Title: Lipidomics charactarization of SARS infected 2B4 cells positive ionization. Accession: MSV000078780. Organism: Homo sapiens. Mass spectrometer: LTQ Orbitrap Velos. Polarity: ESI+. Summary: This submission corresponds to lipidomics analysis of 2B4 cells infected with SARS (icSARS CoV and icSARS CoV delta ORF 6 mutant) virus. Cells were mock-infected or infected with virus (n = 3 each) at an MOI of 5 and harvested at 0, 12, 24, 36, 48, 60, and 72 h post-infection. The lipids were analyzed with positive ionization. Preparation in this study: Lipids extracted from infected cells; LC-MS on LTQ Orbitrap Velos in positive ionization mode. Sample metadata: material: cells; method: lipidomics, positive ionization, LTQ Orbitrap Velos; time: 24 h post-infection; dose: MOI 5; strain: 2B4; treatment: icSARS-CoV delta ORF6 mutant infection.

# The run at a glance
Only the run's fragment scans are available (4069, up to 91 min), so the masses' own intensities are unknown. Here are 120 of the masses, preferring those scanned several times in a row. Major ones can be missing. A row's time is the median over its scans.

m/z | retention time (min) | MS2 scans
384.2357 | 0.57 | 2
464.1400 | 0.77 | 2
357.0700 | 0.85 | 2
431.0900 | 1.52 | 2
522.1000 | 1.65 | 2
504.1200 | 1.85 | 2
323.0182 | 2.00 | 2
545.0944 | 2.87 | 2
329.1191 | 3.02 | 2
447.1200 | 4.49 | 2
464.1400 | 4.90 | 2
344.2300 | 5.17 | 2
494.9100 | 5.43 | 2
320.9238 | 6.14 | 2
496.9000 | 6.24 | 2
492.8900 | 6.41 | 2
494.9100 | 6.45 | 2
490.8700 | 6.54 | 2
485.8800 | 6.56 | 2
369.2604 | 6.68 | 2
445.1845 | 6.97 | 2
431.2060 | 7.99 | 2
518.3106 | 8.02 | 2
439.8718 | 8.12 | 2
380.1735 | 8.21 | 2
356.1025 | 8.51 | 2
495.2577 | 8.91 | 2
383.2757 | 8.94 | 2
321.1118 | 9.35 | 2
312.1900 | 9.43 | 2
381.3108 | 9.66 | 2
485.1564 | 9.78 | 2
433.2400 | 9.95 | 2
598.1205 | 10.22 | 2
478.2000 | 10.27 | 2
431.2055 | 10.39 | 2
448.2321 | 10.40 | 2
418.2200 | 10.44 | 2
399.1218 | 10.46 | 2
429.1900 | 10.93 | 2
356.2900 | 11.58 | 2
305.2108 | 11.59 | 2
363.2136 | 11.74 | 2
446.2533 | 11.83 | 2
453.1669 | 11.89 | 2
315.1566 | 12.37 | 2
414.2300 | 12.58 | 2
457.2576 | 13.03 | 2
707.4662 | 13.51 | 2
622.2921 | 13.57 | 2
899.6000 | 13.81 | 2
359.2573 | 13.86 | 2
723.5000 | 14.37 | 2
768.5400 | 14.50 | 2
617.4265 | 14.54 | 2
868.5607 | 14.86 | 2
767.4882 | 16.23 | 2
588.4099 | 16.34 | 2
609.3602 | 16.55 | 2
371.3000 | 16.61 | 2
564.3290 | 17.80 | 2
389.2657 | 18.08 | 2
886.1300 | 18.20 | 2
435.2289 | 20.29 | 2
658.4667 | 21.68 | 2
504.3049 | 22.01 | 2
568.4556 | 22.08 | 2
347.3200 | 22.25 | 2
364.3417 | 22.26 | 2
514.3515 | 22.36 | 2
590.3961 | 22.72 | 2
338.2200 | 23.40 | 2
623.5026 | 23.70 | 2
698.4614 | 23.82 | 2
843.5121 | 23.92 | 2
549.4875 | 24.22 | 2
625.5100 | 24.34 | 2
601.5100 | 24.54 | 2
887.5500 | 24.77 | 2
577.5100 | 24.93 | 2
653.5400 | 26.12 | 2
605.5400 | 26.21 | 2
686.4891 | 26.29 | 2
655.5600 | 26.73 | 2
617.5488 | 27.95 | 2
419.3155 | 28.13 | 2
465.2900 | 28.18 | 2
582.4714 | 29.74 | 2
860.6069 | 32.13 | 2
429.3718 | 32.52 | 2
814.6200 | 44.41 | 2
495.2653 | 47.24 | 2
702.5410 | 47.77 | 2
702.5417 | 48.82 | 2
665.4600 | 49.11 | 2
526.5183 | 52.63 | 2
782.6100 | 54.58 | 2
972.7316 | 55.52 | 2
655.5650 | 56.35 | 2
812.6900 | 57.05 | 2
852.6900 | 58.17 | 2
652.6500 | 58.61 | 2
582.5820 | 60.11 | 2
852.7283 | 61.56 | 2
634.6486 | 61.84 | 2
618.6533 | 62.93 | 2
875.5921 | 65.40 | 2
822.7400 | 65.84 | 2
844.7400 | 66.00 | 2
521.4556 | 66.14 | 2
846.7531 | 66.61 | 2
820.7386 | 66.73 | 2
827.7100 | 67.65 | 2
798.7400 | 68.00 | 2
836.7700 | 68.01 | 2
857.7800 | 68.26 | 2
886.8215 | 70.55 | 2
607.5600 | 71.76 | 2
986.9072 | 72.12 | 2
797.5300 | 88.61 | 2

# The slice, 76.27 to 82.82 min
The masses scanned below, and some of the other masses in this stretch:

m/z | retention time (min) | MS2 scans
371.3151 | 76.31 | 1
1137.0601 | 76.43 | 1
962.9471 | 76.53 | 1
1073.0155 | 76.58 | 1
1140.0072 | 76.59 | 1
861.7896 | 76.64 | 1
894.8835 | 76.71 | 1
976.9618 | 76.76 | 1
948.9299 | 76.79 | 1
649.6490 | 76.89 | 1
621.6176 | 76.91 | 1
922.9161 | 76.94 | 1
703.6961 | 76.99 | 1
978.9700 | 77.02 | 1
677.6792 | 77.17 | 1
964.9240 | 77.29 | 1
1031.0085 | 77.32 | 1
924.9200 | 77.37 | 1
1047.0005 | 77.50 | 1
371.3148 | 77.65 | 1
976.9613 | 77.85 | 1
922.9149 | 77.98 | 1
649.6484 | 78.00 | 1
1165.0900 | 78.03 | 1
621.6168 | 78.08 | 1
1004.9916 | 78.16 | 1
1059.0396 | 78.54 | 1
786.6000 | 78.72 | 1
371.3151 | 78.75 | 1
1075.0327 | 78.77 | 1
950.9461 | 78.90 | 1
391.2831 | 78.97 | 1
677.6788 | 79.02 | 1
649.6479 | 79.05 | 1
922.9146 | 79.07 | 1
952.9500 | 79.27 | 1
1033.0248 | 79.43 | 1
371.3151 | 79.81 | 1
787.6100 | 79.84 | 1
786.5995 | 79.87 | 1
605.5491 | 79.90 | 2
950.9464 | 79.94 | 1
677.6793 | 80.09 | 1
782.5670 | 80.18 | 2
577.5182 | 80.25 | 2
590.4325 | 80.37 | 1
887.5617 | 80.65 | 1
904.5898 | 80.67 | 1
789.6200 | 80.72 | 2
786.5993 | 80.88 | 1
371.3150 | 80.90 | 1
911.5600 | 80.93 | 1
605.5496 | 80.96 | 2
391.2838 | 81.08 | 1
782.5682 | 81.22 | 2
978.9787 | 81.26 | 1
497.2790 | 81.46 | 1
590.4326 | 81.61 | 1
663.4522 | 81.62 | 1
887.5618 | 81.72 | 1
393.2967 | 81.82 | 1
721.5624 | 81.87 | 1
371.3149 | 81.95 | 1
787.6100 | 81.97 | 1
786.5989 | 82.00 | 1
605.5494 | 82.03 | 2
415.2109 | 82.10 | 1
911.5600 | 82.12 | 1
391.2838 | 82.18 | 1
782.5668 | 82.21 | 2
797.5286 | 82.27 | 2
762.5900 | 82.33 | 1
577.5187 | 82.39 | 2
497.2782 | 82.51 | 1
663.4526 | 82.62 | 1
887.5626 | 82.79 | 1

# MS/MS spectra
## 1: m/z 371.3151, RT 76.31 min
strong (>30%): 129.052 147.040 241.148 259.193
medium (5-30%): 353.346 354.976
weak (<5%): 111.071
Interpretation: Tentative composition C22H43O4+. Much of the strong signal is not assigned to this ion.

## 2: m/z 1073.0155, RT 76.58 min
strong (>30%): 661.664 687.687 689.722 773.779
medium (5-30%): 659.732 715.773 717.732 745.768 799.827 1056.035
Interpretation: Tentative composition C69H134NO6+. A better scan would help confirm this.

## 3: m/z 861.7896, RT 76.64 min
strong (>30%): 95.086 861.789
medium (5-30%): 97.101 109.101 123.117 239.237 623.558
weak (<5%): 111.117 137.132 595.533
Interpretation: Tentative composition C55H105O6+.

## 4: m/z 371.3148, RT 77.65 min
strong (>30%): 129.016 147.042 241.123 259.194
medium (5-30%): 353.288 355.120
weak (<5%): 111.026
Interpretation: The ion is C22H43O4+. A better scan would help confirm this. Much of the strong signal is not assigned to this ion.

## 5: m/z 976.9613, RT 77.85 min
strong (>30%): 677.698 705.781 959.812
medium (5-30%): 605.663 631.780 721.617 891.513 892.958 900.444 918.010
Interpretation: Tentative composition C63H126NO5+.

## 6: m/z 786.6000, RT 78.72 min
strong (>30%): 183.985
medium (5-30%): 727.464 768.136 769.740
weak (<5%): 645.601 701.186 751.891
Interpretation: Tentative composition C44H85NO8P+. Much of the strong signal is not assigned to this ion.

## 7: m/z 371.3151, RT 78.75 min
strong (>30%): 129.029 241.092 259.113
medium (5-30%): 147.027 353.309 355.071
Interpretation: The ion is C22H43O4+. A better scan would help confirm this. Much of the strong signal is not assigned to this ion.

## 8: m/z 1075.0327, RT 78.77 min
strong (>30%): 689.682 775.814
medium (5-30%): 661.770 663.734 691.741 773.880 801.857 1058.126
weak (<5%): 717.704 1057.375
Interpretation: Tentative composition C69H136NO6+.

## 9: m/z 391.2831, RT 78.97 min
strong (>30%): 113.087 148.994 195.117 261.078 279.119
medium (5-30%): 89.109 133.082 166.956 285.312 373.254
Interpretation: The ion is C24H39O4+. A better scan would help confirm this. Much of the strong signal is not assigned to this ion.

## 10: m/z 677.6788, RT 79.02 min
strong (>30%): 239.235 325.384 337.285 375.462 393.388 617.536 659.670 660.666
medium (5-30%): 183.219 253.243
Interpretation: Precursor loses H2O to 659.670. Tentative composition C45H89O3+. Much of the strong signal is not assigned to this ion.

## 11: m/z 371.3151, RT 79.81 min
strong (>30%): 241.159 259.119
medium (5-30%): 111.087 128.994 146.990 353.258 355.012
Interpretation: The ion is C22H43O4+. A better scan would help confirm this. Much of the strong signal is not assigned to this ion.

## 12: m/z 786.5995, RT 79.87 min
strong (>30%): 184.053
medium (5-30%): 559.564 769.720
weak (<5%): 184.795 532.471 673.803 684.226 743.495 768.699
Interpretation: Tentative composition C44H85NO8P+.

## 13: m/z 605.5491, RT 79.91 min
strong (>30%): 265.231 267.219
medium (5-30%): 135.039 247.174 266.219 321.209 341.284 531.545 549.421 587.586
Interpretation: The ion is C39H73O4+. A better scan would help confirm this. Much of the strong signal is not assigned to this ion.

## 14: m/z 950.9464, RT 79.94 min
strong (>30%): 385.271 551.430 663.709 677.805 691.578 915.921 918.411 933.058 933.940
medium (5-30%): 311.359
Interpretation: Tentative composition C61H124NO5+.

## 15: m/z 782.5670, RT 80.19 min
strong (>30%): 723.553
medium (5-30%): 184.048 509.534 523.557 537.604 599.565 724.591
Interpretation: Lipid PC 34:1 (C42H82NO8P, [M+Na]+); chains and positions are not fixed. A better scan would help confirm this.

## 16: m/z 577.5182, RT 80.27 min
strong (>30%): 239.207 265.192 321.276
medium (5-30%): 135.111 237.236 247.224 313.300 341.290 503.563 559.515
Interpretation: The ion is C37H69O4+. A better scan would help confirm this. Much of the strong signal is not assigned to this ion.

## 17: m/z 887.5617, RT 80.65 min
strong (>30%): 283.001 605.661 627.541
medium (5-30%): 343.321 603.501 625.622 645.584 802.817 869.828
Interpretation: Tentative composition C47H84O13P+.

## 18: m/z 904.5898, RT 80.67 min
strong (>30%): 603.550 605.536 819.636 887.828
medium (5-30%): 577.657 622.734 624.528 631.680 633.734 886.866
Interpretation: Tentative composition C47H87NO13P+.

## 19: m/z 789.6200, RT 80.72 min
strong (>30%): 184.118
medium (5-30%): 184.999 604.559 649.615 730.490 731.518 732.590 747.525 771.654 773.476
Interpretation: Tentative composition C44H87NO8P+. What was isolated is the M+1 isotope of that ion.

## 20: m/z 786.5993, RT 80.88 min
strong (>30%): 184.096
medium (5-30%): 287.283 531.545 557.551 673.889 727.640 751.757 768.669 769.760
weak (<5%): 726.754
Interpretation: Tentative composition C44H85NO8P+. Class: Glycerophospholipids.

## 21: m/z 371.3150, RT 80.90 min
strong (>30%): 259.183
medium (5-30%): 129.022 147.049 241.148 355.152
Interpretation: The ion is C22H43O4+. A better scan would help confirm this. Much of the strong signal is not assigned to this ion.

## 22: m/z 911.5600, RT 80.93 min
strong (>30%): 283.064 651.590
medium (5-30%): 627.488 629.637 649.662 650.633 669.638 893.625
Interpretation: Probably PI 38:3, C47H85O13P, as [M+Na]+. A better scan would help confirm this.

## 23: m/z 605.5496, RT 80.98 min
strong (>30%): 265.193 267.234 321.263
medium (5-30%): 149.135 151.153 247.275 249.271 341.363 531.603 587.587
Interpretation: Tentative composition C39H73O4+.

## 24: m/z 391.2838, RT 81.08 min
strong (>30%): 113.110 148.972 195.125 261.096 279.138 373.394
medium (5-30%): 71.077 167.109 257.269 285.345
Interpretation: Tentative composition C24H39O4+. A better scan would help confirm this. Much of the strong signal is not assigned to this ion.

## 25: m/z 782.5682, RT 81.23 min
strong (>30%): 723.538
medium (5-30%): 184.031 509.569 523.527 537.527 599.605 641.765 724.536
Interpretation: Tentative composition C44H81NO8P+.

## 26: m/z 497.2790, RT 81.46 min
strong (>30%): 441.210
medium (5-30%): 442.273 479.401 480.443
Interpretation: The ion is C28H43NaO4P+. Another ion of the same compound would help confirm this. Much of the strong signal is not assigned to this ion.

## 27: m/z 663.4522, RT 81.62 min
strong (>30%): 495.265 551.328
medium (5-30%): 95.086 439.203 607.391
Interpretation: Precursor loses C4H8 to 607.391. [M+H]+ of C42H63O4P; probably Tris(2,4-di-tert-butylphenyl)phosphate, CC(C)(C)c1ccc(OP(=O)(Oc2ccc(C(C)(C)C)cc2C(C)(C)C)Oc2ccc(C(C)(C)C)cc2C(C)(C)C)c(C(C)(C)C)c1 or a near isomer. Class: Organic phosphoric acids and derivatives.
Structure candidates for C42H63O4P [M+H]+, most likely first: Tris(2,4-di-tert-butylphenyl)phosphate, CC(C)(C)c1ccc(OP(=O)(Oc2ccc(C(C)(C)C)cc2C(C)(C)C)Oc2ccc(C(C)(C)C)cc2C(C)(C)C)c(C(C)(C)C)c1 (43%); tris(3,5-ditert-butylphenyl) phosphate, CC(C)(C)c1cc(OP(=O)(Oc2cc(C(C)(C)C)cc(C(C)(C)C)c2)Oc2cc(C(C)(C)C)cc(C(C)(C)C)c2)cc(C(C)(C)C)c1 (4%); other (53%)

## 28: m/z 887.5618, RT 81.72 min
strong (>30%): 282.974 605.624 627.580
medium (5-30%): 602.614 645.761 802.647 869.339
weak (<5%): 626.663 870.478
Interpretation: Tentative composition C47H84O13P+. A better scan would help confirm this.

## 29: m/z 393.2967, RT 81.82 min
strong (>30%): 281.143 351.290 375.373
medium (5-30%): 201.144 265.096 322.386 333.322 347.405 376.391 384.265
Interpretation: Tentative composition C22H42NaO4+. A better scan would help confirm this.

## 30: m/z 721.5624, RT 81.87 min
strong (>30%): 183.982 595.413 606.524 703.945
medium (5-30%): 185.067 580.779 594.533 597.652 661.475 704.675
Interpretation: Tentative composition C42H78N2O5P+. A better scan would help confirm this. Much of the strong signal is not assigned to this ion.

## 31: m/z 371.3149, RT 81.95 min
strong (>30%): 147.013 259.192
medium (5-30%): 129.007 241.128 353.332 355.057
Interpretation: The ion is C22H43O4+. A better scan would help confirm this. Much of the strong signal is not assigned to this ion.

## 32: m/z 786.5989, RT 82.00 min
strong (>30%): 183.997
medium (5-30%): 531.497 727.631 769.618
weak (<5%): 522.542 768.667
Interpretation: Tentative composition C44H85NO8P+. Much of the strong signal is not assigned to this ion.

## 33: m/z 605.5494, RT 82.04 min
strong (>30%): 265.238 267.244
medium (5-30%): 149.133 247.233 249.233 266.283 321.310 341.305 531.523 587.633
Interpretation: Tentative composition C39H73O4+. Much of the strong signal is not assigned to this ion.

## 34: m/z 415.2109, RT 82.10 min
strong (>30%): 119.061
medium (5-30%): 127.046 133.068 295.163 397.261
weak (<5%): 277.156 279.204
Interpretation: Tentative composition C24H31O6+. A better scan would help confirm this. Much of the strong signal is not assigned to this ion.

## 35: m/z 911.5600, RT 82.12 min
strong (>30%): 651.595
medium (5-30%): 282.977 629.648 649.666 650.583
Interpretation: Tentative composition C49H84O13P+. A better scan would help confirm this.

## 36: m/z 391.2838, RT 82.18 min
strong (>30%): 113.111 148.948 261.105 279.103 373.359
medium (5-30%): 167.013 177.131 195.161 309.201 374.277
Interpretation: Tentative composition C24H39O4+. A better scan would help confirm this. Much of the strong signal is not assigned to this ion.

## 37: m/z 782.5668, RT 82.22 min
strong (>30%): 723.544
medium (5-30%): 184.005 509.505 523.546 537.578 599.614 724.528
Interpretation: The ion is C42H82NNaO8P+. A better scan would help confirm this. Much of the strong signal is not assigned to this ion.

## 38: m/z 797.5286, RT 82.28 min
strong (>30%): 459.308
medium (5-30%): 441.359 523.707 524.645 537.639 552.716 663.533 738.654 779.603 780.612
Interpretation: Ion C42H79NaO10P+, likely [M+Na]+ of C42H79O10P; structure open. Class: Glycerophospholipids. A better scan would help confirm this.

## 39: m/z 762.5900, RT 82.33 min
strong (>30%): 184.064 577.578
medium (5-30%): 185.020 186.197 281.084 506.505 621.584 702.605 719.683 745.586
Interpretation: Tentative composition C44H81N3O5P+. Another ion of the same compound would help confirm this.

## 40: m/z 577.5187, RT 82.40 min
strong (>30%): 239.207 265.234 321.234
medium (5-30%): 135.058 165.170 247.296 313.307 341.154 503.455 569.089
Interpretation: The ion is C37H69O4+. A better scan would help confirm this. Much of the strong signal is not assigned to this ion.

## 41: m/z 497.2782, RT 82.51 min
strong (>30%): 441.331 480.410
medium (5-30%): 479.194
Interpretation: The ion is C28H43NaO4P+. Another ion of the same compound would help confirm this. Much of the strong signal is not assigned to this ion.

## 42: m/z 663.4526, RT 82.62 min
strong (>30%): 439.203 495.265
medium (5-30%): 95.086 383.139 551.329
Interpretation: [M+H]+ of C42H63O4P; probably Tris(2,4-di-tert-butylphenyl)phosphate, CC(C)(C)c1ccc(OP(=O)(Oc2ccc(C(C)(C)C)cc2C(C)(C)C)Oc2ccc(C(C)(C)C)cc2C(C)(C)C)c(C(C)(C)C)c1 or a near isomer. Class: Organic phosphoric acids and derivatives.
Structure candidates for C42H63O4P [M+H]+, most likely first: Tris(2,4-di-tert-butylphenyl)phosphate, CC(C)(C)c1ccc(OP(=O)(Oc2ccc(C(C)(C)C)cc2C(C)(C)C)Oc2ccc(C(C)(C)C)cc2C(C)(C)C)c(C(C)(C)C)c1 (42%); tris(3,5-ditert-butylphenyl) phosphate, CC(C)(C)c1cc(OP(=O)(Oc2cc(C(C)(C)C)cc(C(C)(C)C)c2)Oc2cc(C(C)(C)C)cc(C(C)(C)C)c2)cc(C(C)(C)C)c1 (3%); other (55%)

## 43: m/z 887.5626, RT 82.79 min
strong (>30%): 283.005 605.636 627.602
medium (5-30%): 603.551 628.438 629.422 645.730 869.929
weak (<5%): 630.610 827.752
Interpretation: Tentative composition C47H84O13P+. A better scan would help confirm this.

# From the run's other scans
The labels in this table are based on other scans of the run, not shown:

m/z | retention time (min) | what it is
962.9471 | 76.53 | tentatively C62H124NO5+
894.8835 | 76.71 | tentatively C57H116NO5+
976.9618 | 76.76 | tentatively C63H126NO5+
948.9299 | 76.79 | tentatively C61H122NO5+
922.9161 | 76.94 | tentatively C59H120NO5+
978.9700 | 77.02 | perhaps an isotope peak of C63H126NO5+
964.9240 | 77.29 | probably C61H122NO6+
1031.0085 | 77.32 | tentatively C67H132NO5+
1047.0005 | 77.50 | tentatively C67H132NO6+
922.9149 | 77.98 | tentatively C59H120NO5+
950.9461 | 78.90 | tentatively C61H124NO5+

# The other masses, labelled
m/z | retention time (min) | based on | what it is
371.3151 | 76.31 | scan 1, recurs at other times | tentatively C22H43O4+ (the spectrum may be mixed) (perhaps background, or a peak's tail)
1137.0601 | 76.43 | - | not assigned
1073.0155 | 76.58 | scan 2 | tentatively C69H134NO6+
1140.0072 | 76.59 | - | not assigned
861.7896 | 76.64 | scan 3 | tentatively C55H105O6+
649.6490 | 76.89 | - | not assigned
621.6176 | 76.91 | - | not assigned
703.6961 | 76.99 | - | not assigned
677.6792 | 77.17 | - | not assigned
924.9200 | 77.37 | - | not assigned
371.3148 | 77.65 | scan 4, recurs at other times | probably C22H43O4+ (the spectrum may be mixed) (perhaps background, or a peak's tail)
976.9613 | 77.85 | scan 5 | tentatively C63H126NO5+
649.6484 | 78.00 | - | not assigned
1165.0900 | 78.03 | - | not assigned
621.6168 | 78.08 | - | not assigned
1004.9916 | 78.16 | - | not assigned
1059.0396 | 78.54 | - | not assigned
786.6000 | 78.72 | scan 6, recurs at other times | tentatively C44H85NO8P+ (the spectrum may be mixed) (perhaps background, or a peak's tail)
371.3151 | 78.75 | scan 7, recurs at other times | probably C22H43O4+ (the spectrum may be mixed) (perhaps background, or a peak's tail)
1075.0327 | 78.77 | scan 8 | tentatively C69H136NO6+
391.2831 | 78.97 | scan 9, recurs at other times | probably C24H39O4+ (the spectrum may be mixed) (perhaps background, or a peak's tail)
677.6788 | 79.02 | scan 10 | tentatively C45H89O3+ (the spectrum may be mixed)
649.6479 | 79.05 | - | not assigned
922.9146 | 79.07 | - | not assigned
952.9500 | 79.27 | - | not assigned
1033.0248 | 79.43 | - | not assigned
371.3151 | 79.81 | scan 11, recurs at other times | probably C22H43O4+ (the spectrum may be mixed) (perhaps background, or a peak's tail)
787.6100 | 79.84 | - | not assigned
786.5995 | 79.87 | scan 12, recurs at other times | tentatively C44H85NO8P+ (perhaps background, or a peak's tail)
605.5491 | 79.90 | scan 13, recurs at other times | probably C39H73O4+ (the spectrum may be mixed) (perhaps background, or a peak's tail)
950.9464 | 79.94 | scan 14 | tentatively C61H124NO5+
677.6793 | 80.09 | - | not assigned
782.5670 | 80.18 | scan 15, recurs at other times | likely PC 34:1, C42H82NO8P [M+Na]+ (perhaps background, or a peak's tail)
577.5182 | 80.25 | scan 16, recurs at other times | probably C37H69O4+ (the spectrum may be mixed) (perhaps background, or a peak's tail)
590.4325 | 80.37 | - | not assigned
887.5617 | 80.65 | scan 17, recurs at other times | tentatively C47H84O13P+ (perhaps background, or a peak's tail)
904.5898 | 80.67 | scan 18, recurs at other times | tentatively C47H87NO13P+ (perhaps background, or a peak's tail)
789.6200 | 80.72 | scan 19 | perhaps an isotope peak of C44H87NO8P+
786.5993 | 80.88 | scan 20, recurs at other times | tentatively C44H85NO8P+ (perhaps background, or a peak's tail)
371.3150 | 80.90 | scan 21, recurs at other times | probably C22H43O4+ (the spectrum may be mixed) (perhaps background, or a peak's tail)
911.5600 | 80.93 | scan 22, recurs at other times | likely PI 38:3, C47H85O13P [M+Na]+ (perhaps background, or a peak's tail)
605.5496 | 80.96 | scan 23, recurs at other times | tentatively C39H73O4+ (perhaps background, or a peak's tail)
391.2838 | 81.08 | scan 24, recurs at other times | tentatively C24H39O4+ (the spectrum may be mixed) (perhaps background, or a peak's tail)
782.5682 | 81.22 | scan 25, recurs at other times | tentatively C44H81NO8P+ (perhaps background, or a peak's tail)
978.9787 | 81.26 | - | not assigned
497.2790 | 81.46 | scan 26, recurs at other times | probably C28H43NaO4P+ (the spectrum may be mixed) (perhaps background, or a peak's tail)
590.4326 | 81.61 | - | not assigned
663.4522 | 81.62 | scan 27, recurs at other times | likely Tris(2,4-di-tert-butylphenyl)phosphate or an isomer, C42H63O4P [M+H]+, usually a lab contaminant (perhaps background, or a peak's tail)
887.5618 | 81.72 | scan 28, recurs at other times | tentatively C47H84O13P+ (perhaps background, or a peak's tail)
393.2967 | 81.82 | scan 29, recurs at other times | tentatively C22H42NaO4+ (perhaps background, or a peak's tail)
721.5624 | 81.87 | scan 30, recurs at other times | tentatively C42H78N2O5P+ (the spectrum may be mixed) (perhaps background, or a peak's tail)
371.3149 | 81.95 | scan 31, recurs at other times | probably C22H43O4+ (the spectrum may be mixed) (perhaps background, or a peak's tail)
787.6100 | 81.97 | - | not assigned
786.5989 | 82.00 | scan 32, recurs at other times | tentatively C44H85NO8P+ (the spectrum may be mixed) (perhaps background, or a peak's tail)
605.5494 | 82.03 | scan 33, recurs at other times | tentatively C39H73O4+ (the spectrum may be mixed) (perhaps background, or a peak's tail)
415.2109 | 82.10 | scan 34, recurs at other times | tentatively C24H31O6+ (the spectrum may be mixed) (perhaps background, or a peak's tail)
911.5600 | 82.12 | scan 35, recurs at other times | tentatively C49H84O13P+ (perhaps background, or a peak's tail)
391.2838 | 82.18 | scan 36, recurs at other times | tentatively C24H39O4+ (the spectrum may be mixed) (perhaps background, or a peak's tail)
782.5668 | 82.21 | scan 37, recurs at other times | probably C42H82NNaO8P+ (the spectrum may be mixed) (perhaps background, or a peak's tail)
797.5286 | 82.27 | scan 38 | probably C42H79O10P [M+Na]+
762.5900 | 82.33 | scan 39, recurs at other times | tentatively C44H81N3O5P+ (perhaps background, or a peak's tail)
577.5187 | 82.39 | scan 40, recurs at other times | probably C37H69O4+ (the spectrum may be mixed) (perhaps background, or a peak's tail)
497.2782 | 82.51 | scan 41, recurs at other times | probably C28H43NaO4P+ (the spectrum may be mixed) (perhaps background, or a peak's tail)
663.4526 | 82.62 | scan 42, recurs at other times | likely Tris(2,4-di-tert-butylphenyl)phosphate or an isomer, C42H63O4P [M+H]+, usually a lab contaminant (perhaps background, or a peak's tail)
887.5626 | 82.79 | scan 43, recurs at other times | tentatively C47H84O13P+ (perhaps background, or a peak's tail)